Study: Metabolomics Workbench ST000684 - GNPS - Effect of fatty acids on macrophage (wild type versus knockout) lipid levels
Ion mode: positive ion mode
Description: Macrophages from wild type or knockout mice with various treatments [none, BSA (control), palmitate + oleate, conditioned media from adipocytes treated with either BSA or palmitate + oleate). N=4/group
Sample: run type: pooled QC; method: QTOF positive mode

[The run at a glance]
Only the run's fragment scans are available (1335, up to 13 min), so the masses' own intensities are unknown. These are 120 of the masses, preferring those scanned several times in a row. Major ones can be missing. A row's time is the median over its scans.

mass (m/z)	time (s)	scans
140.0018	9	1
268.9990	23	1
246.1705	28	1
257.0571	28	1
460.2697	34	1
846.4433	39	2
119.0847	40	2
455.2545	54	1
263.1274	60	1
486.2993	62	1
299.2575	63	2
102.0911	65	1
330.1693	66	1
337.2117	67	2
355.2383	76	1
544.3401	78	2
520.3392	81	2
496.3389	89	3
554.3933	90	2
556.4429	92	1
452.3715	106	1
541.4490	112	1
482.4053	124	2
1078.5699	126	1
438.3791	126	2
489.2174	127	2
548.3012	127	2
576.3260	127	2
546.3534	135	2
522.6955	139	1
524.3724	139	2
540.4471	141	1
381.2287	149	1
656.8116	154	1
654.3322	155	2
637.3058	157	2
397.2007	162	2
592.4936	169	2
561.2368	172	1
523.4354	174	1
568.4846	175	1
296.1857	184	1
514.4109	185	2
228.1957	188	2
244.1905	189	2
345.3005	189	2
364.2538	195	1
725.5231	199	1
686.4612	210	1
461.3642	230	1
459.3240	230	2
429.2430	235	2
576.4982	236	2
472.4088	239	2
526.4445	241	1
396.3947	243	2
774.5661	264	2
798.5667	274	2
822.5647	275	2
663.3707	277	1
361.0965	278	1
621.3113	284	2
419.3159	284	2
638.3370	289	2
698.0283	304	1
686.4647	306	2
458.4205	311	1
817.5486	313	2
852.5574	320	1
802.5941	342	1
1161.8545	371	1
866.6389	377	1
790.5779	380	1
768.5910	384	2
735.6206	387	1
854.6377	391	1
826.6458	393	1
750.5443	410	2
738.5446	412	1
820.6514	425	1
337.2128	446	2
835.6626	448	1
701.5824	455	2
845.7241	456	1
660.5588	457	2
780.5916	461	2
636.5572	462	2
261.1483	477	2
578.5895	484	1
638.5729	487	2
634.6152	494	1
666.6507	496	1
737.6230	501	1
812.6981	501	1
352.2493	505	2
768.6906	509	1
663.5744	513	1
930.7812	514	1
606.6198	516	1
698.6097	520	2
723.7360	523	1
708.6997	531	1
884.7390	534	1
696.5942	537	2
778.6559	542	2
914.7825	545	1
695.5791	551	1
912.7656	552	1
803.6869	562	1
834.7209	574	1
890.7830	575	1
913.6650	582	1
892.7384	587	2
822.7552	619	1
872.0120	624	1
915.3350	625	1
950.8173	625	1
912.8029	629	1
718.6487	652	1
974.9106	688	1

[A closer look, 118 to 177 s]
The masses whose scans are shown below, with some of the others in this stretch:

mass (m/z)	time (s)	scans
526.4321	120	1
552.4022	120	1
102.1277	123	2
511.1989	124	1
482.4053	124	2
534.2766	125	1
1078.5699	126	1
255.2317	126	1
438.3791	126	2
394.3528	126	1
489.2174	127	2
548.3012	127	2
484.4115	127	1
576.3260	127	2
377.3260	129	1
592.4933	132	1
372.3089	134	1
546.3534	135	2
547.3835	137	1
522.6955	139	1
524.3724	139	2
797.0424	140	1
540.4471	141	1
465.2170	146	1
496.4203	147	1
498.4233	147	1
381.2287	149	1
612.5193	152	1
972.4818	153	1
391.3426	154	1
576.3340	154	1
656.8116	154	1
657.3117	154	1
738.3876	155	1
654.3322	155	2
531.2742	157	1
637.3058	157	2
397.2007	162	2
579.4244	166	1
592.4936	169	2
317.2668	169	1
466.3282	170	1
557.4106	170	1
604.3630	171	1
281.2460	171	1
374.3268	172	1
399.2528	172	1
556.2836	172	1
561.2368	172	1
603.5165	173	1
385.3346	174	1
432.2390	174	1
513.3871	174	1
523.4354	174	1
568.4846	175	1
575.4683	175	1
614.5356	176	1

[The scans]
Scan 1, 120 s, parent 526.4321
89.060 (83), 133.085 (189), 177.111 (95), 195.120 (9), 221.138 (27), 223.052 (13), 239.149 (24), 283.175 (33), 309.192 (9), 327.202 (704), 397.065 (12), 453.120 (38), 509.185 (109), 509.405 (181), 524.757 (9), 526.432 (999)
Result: C27H60NO8+; most likely C27H56O8 as [M+NH4]+. No structure assigned. Confidence 0.92. Class: Organooxygen compounds.
Assigned peaks:
  283.175 = C12H27O7+
  327.202 = C14H31O8+ (C13H29N lost)
  509.405 = C27H57O8+ (NH3 lost)
  526.432 = C27H60NO8+ (precursor)

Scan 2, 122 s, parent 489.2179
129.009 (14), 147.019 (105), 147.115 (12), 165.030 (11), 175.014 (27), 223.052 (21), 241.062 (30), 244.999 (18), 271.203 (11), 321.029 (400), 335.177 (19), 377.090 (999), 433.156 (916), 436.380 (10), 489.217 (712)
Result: Tentative composition C23H39O7P2+. Another ion of the same compound would help confirm this. Confidence 0.58.
Assigned peaks:
  321.029 = C11H15O7P2+ (C12H24 lost)
  377.090 = C15H23O7P2+ (C8H16 lost)
  433.156 = C19H31O7P2+ (C4H8 lost)
  489.217 = C23H39O7P2+ (precursor)

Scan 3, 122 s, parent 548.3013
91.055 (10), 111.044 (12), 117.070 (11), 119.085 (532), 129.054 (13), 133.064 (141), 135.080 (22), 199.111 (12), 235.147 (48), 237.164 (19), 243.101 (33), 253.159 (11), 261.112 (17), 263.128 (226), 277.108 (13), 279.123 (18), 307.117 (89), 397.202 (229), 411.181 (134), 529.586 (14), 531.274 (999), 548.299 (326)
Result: C33H42NO6+; most likely C33H38O6 as [M+NH4]+. No structure assigned. Confidence 0.90.
Assigned peaks:
  119.085 = C9H11+
  133.064 = C9H9O+
  235.147 = C18H19+
  263.128 = C15H19O4+
  307.117 = C16H19O6+
  397.202 = C24H29O5+ (C9H13NO lost)
  411.181 = C24H27O6+ (C9H15N lost)
  531.274 = C33H39O6+ (NH3 lost)
  548.299 = C33H42NO6+ (precursor)

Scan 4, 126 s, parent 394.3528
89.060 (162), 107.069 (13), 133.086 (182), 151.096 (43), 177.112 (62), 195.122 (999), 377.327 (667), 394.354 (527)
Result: C21H48NO5+; most likely C21H44O5 as [M+NH4]+. No structure assigned. Confidence 0.95.
Possible structures for C21H44O5 [M+NH4]+ (probability):
  2-[2-[2-(2-tridecoxyethoxy)ethoxy]ethoxy]ethanol, CCCCCCCCCCCCCOCCOCCOCCOCCO: 0.26
  2-[2-[2-[2-(11-methyldodecoxy)ethoxy]ethoxy]ethoxy]ethanol, CC(C)CCCCCCCCCCOCCOCCOCCOCCO: 0.03
  something else: 0.71
Assigned peaks:
  151.096 = C6H15O4+
  195.122 = C8H19O5+ (C13H29N lost)
  377.327 = C21H45O5+ (NH3 lost)
  394.354 = C21H48NO5+ (precursor)

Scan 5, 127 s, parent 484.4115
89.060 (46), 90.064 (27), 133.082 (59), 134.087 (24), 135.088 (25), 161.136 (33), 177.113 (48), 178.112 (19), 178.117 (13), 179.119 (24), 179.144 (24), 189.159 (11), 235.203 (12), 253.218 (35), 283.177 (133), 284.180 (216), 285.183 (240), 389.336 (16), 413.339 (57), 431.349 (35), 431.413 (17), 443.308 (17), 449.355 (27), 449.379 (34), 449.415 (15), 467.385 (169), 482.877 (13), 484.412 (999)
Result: Tentative composition C25H56NO7+. The selected precursor is its M+2 isotope peak.

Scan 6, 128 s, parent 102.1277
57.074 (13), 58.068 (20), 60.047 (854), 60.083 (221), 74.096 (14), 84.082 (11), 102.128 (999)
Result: Tentative composition C6H16N+.

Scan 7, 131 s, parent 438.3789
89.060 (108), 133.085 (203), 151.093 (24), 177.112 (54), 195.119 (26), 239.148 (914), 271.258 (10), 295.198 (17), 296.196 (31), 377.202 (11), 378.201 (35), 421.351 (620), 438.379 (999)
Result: C23H52NO6+; most likely C23H48O6 as [M+NH4]+. No structure assigned. Confidence 0.98. Class: Organooxygen compounds.
Possible structures for C23H48O6 [M+NH4]+ (probability):
  2-[2-[2-[2-(2-tridecoxyethoxy)ethoxy]ethoxy]ethoxy]ethanol, CCCCCCCCCCCCCOCCOCCOCCOCCOCCO: 0.20
  CCCCCCCCCCCC(C)OCCOCCOCCOCCOCCO (in silico): 0.08
  CC(C)CC(C)CCCC(C)CCOCCOCCOCCOCCOCCO: 0.03
  something else: 0.69
Assigned peaks:
  239.148 = C10H23O6+ (C13H29N lost)
  421.351 = C23H49O6+ (NH3 lost)
  438.379 = C23H52NO6+ (precursor)

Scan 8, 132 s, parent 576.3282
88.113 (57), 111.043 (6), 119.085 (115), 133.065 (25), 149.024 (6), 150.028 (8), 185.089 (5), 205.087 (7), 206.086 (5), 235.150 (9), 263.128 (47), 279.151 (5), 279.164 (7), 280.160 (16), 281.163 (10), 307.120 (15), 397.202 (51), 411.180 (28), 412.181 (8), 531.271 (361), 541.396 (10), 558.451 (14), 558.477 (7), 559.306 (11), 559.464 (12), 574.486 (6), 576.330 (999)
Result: Mass differences fit C2H7N to 531.271. Low-mass fragments fit 119.085 C9H11+, 88.113 C5H14N+. No confident formula. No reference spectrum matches.

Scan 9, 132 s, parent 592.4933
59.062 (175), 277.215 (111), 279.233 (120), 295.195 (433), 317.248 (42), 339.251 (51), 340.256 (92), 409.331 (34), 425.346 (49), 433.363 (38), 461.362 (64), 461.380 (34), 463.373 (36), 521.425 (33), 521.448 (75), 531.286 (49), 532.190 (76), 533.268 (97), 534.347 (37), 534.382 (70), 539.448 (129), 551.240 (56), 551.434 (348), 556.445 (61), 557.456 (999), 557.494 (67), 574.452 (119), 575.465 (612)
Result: Mass differences fit NH3 to 575.465, H2O + NH3 to 557.456. No confident formula. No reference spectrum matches.

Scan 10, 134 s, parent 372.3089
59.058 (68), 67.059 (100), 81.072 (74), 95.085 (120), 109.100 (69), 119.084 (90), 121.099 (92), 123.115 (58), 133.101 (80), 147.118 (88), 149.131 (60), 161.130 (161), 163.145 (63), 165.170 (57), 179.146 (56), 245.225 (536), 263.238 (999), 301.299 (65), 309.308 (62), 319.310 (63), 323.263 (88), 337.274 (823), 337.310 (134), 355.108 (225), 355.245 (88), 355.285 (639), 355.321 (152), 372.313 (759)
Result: [M+NH4]+ of MG 18:2, C21H38O4. Confidence 0.93.
Assigned peaks:
  95.085 = C7H11+
  109.100 = C8H13+
  133.101 = C10H13+
  245.225 = C18H29+
  263.238 = C18H31O+
  337.274 = C21H37O3+ (H2O + NH3 lost)
  355.285 = C21H39O4+ (NH3 lost)
  372.313 = C21H42NO4+ (precursor)

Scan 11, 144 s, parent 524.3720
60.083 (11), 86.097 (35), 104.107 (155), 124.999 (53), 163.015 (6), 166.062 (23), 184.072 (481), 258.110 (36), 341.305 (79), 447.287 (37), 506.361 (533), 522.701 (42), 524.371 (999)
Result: Lipid: LPC 18:0 (C26H54NO7P, [M+H]+).
Assigned peaks:
  86.097 = C5H12N+
  104.107 = C5H14NO+
  124.999 = C2H6O4P+
  166.062 = C5H13NO3P+
  184.072 = C5H15NO4P+
  258.110 = C8H21NO6P+
  341.305 = C21H41O3+ (C5H14NO4P lost)
  447.287 = C23H44O6P+
  506.361 = C26H53NO6P+ (H2O lost)
  524.371 = C26H55NO7P+ (precursor)

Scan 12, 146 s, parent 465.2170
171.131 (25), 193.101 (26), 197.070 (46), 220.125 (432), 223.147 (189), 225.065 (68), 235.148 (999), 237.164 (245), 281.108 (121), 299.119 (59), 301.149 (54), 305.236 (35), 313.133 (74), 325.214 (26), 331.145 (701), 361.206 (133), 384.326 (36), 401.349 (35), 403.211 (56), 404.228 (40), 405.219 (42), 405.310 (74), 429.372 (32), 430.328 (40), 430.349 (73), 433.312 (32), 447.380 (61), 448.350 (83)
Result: Formula candidates: C30H29N2O3+, score 0.35. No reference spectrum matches.

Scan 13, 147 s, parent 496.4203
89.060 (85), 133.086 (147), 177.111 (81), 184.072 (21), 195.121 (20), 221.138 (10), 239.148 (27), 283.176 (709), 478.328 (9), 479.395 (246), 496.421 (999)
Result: C26H58NO7+; most likely C26H54O7 as [M+NH4]+. No structure assigned. Confidence 0.99. Class: Organooxygen compounds.
Assigned peaks:
  283.176 = C12H27O7+
  479.395 = C26H55O7+ (NH3 lost)
  496.421 = C26H58NO7+ (precursor)

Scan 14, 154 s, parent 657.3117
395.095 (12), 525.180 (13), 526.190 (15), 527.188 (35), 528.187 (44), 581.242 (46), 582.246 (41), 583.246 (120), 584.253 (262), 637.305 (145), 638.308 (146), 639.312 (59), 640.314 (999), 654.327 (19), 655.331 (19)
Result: Mass differences fit HF to 637.305. No confident formula. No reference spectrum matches.

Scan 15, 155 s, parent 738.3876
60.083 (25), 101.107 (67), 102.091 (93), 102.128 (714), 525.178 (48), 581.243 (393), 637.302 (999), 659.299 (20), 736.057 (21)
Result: Low-mass fragments fit 102.128 C6H16N+, 101.107 C5H13N2+. No confident formula. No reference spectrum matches.

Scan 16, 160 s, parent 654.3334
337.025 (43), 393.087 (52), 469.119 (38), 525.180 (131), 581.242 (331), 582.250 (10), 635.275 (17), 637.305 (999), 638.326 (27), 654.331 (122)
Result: Tentatively CC(C)(C)c1ccc(OP2(=O)OCC3(CO2)COP(=O)(Oc2ccc(C(C)(C)C)cc2C(C)(C)C)OC3)c(C(C)(C)C)c1 (C33H50O8P2, [M+NH4]+). Confidence 0.63.
Possible structures for C33H50O8P2 [M+NH4]+ (probability):
  CC(C)(C)c1ccc(OP2(=O)OCC3(CO2)COP(=O)(Oc2ccc(C(C)(C)C)cc2C(C)(C)C)OC3)c(C(C)(C)C)c1: 0.63
  something else: 0.37
Assigned peaks:
  393.087 = C15H23O8P2+
  525.180 = C25H35O8P2+ (C8H19N lost)
  581.242 = C29H43O8P2+ (C4H11N lost)
  637.305 = C33H51O8P2+ (NH3 lost)
  654.331 = C33H54NO8P2+ (precursor)

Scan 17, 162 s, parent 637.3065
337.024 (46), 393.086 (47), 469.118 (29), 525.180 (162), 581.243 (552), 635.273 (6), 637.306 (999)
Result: Elutes with scan 16, and the two masses fit one molecule, C33H50O8P2, as [M+NH4]+ there and [M+H]+ here. The ion is then C33H51O8P2+.
Assigned peaks:
  393.086 = C15H23O8P2+
  469.118 = C21H27O8P2+ (C12H24 lost)
  525.180 = C25H35O8P2+ (C8H16 lost)
  581.243 = C29H43O8P2+ (C4H8 lost)
  637.306 = C33H51O8P2+ (precursor)

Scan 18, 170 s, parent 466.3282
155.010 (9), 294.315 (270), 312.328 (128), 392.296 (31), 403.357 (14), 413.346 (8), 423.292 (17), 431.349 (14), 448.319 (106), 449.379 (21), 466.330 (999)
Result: Tentatively the lipid LPE O-18:1 (C23H48NO6P, [M+H]+). Another ion of the same compound would help confirm this. Confidence 0.52.
Assigned peaks:
  294.315 = C20H40N+ (C3H9O6P lost)
  448.319 = C23H47NO5P+ (H2O lost)
  466.330 = C23H49NO6P+ (precursor)

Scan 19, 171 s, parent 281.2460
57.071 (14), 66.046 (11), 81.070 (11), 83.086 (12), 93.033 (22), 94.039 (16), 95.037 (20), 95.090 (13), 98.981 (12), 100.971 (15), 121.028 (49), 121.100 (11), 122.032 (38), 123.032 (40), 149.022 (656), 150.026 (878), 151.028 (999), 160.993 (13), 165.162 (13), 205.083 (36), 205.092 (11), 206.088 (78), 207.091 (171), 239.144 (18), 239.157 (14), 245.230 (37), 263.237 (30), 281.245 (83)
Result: Tentative composition C18H33O2+. The call may need more than this one scan. Some main peaks are unassigned, so the spectrum may be mixed.

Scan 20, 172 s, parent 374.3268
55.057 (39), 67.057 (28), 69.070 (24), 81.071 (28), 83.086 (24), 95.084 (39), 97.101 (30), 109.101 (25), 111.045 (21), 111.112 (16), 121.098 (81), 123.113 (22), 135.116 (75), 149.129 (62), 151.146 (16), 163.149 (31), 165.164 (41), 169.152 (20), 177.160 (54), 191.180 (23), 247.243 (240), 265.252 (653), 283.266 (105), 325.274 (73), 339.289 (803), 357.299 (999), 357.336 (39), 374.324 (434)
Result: [M+NH4]+ of MG 18:1, C21H40O4. Confidence 0.90.
Assigned peaks:
  135.116 = C10H15+
  165.164 = C12H21+
  247.243 = C18H31+
  265.252 = C18H33O+
  325.274 = C20H37O3+
  339.289 = C21H39O3+ (H2O + NH3 lost)
  357.299 = C21H41O4+ (NH3 lost)
  374.324 = C21H44NO4+ (precursor)

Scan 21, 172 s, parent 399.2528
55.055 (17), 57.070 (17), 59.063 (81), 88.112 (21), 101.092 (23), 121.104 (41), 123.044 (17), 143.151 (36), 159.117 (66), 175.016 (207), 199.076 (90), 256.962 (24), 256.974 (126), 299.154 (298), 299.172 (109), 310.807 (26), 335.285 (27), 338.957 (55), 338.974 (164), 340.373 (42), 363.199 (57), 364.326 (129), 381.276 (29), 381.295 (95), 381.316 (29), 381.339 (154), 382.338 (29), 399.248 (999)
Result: Tentative composition C18H40O7P+. The call may need more than this one scan.

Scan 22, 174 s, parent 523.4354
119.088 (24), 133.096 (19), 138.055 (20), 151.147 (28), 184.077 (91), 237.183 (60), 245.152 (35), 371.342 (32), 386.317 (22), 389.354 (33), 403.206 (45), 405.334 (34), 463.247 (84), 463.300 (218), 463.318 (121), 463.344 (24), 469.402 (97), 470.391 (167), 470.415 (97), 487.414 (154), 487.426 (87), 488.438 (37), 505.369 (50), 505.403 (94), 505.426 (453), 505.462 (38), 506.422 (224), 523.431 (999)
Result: Tentative composition C32H59O5+.

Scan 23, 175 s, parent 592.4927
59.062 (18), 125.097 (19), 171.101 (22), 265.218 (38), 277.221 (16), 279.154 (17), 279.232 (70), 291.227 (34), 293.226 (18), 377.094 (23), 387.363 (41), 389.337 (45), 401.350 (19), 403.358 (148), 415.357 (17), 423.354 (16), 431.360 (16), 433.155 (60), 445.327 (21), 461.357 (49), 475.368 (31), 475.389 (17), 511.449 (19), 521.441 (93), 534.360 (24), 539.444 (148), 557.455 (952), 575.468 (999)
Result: Mass differences fit H2O + NH3 to 557.455. Formula candidates: C36H66NO5+, score 0.88. If right, neutral C36H62O5, [M+NH4]+. If C36H66NO5+: fragment formulas: 575.468 C36H63O5+, 557.455 C36H61O4+, 539.444 C36H59O3+, 403.358 C27H47O2+, 387.363 C27H47O+, 279.232 C18H31O2+. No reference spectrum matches.

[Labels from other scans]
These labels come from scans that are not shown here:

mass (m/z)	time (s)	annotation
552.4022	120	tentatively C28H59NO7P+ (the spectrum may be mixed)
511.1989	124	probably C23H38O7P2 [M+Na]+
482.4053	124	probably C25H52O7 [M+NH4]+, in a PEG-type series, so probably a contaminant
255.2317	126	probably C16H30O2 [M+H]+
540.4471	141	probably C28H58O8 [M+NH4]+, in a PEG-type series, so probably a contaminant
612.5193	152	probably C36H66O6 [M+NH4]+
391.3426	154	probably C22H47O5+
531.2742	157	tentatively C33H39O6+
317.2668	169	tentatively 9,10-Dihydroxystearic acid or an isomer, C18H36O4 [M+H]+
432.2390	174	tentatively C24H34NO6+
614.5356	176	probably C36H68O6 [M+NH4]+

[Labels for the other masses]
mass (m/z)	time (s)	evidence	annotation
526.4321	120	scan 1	probably C27H56O8 [M+NH4]+, in a PEG-type series, so probably a contaminant
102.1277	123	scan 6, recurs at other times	tentatively C6H16N+ (perhaps background, or a peak's tail)
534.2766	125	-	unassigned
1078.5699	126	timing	probably [2M+NH4]+ of the molecule that gives 548.3012 (C33H38O6)
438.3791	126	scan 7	probably C23H48O6 [M+NH4]+, in a PEG-type series, so probably a contaminant
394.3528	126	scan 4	probably C21H44O5 [M+NH4]+, in a PEG-type series, so probably a contaminant
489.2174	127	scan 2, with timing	probably [M+H]+ of the molecule that gives 511.1989 (C23H38O7P2)
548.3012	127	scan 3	probably C33H38O6 [M+NH4]+
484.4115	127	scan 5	perhaps an isotope peak of C25H56NO7+
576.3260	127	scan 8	unassigned
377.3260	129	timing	probably [M+H]+ of the molecule that gives 394.3528 (C21H44O5), in a PEG-type series, so probably a contaminant
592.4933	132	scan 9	unassigned
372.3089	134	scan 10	MG 18:2, C21H38O4 [M+NH4]+
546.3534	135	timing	probably [M+Na]+ of the molecule that gives 524.3724 (LPC 18:0)
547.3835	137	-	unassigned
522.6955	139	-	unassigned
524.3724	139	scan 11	LPC 18:0, C26H54NO7P [M+H]+
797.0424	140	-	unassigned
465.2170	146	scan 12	unassigned
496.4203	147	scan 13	probably C26H54O7 [M+NH4]+, in a PEG-type series, so probably a contaminant
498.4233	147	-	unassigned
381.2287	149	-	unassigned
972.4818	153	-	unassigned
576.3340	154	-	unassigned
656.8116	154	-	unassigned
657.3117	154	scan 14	unassigned
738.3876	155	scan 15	unassigned
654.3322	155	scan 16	tentatively CC(C)(C)c1ccc(OP2(=O)OCC3(CO2)COP(=O)(Oc2ccc(C(C)(C)C)cc2C(C)(C)C)OC3)c(C(C)(C)C)c1, C33H50O8P2 [M+NH4]+, usually a lab contaminant
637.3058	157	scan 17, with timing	probably [M+H]+ of the molecule that gives 654.3322 (C33H50O8P2), usually a lab contaminant
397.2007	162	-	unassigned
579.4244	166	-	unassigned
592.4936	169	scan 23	unassigned
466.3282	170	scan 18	tentatively LPE O-18:1, C23H48NO6P [M+H]+
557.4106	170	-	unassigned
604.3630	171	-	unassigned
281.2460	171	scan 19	tentatively C18H33O2+ (the spectrum may be mixed)
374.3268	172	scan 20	MG 18:1, C21H40O4 [M+NH4]+
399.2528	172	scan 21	tentatively C18H40O7P+
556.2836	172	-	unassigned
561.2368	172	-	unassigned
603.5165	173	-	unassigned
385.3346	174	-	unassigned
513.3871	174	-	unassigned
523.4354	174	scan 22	tentatively C32H59O5+
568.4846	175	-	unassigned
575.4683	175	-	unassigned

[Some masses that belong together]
- At 124 s, 2 masses probably come from one molecule, C23H38O7P2: 511.1989 [M+Na]+ and 489.2174 [M+H]+.
- At 126 s, 2 masses probably come from one molecule, C21H44O5, in a PEG-type series, so probably a contaminant: 394.3528 [M+NH4]+ and 377.3260 [M+H]+.
- At 127 s, 2 masses probably come from one molecule, C33H38O6: 548.3012 [M+NH4]+ and 1078.5699 [2M+NH4]+.
- At 139 s, 2 masses probably come from one molecule, LPC 18:0 (C26H54NO7P): 524.3724 [M+H]+ and 546.3534 [M+Na]+.
- At 155 s, 2 masses probably come from one molecule, tentatively CC(C)(C)c1ccc(OP2(=O)OCC3(CO2)COP(=O)(Oc2ccc(C(C)(C)C)cc2C(C)(C)C)OC3)c(C(C)(C)C)c1 (C33H50O8P2), usually a lab contaminant: 654.3322 [M+NH4]+ and 637.3058 [M+H]+.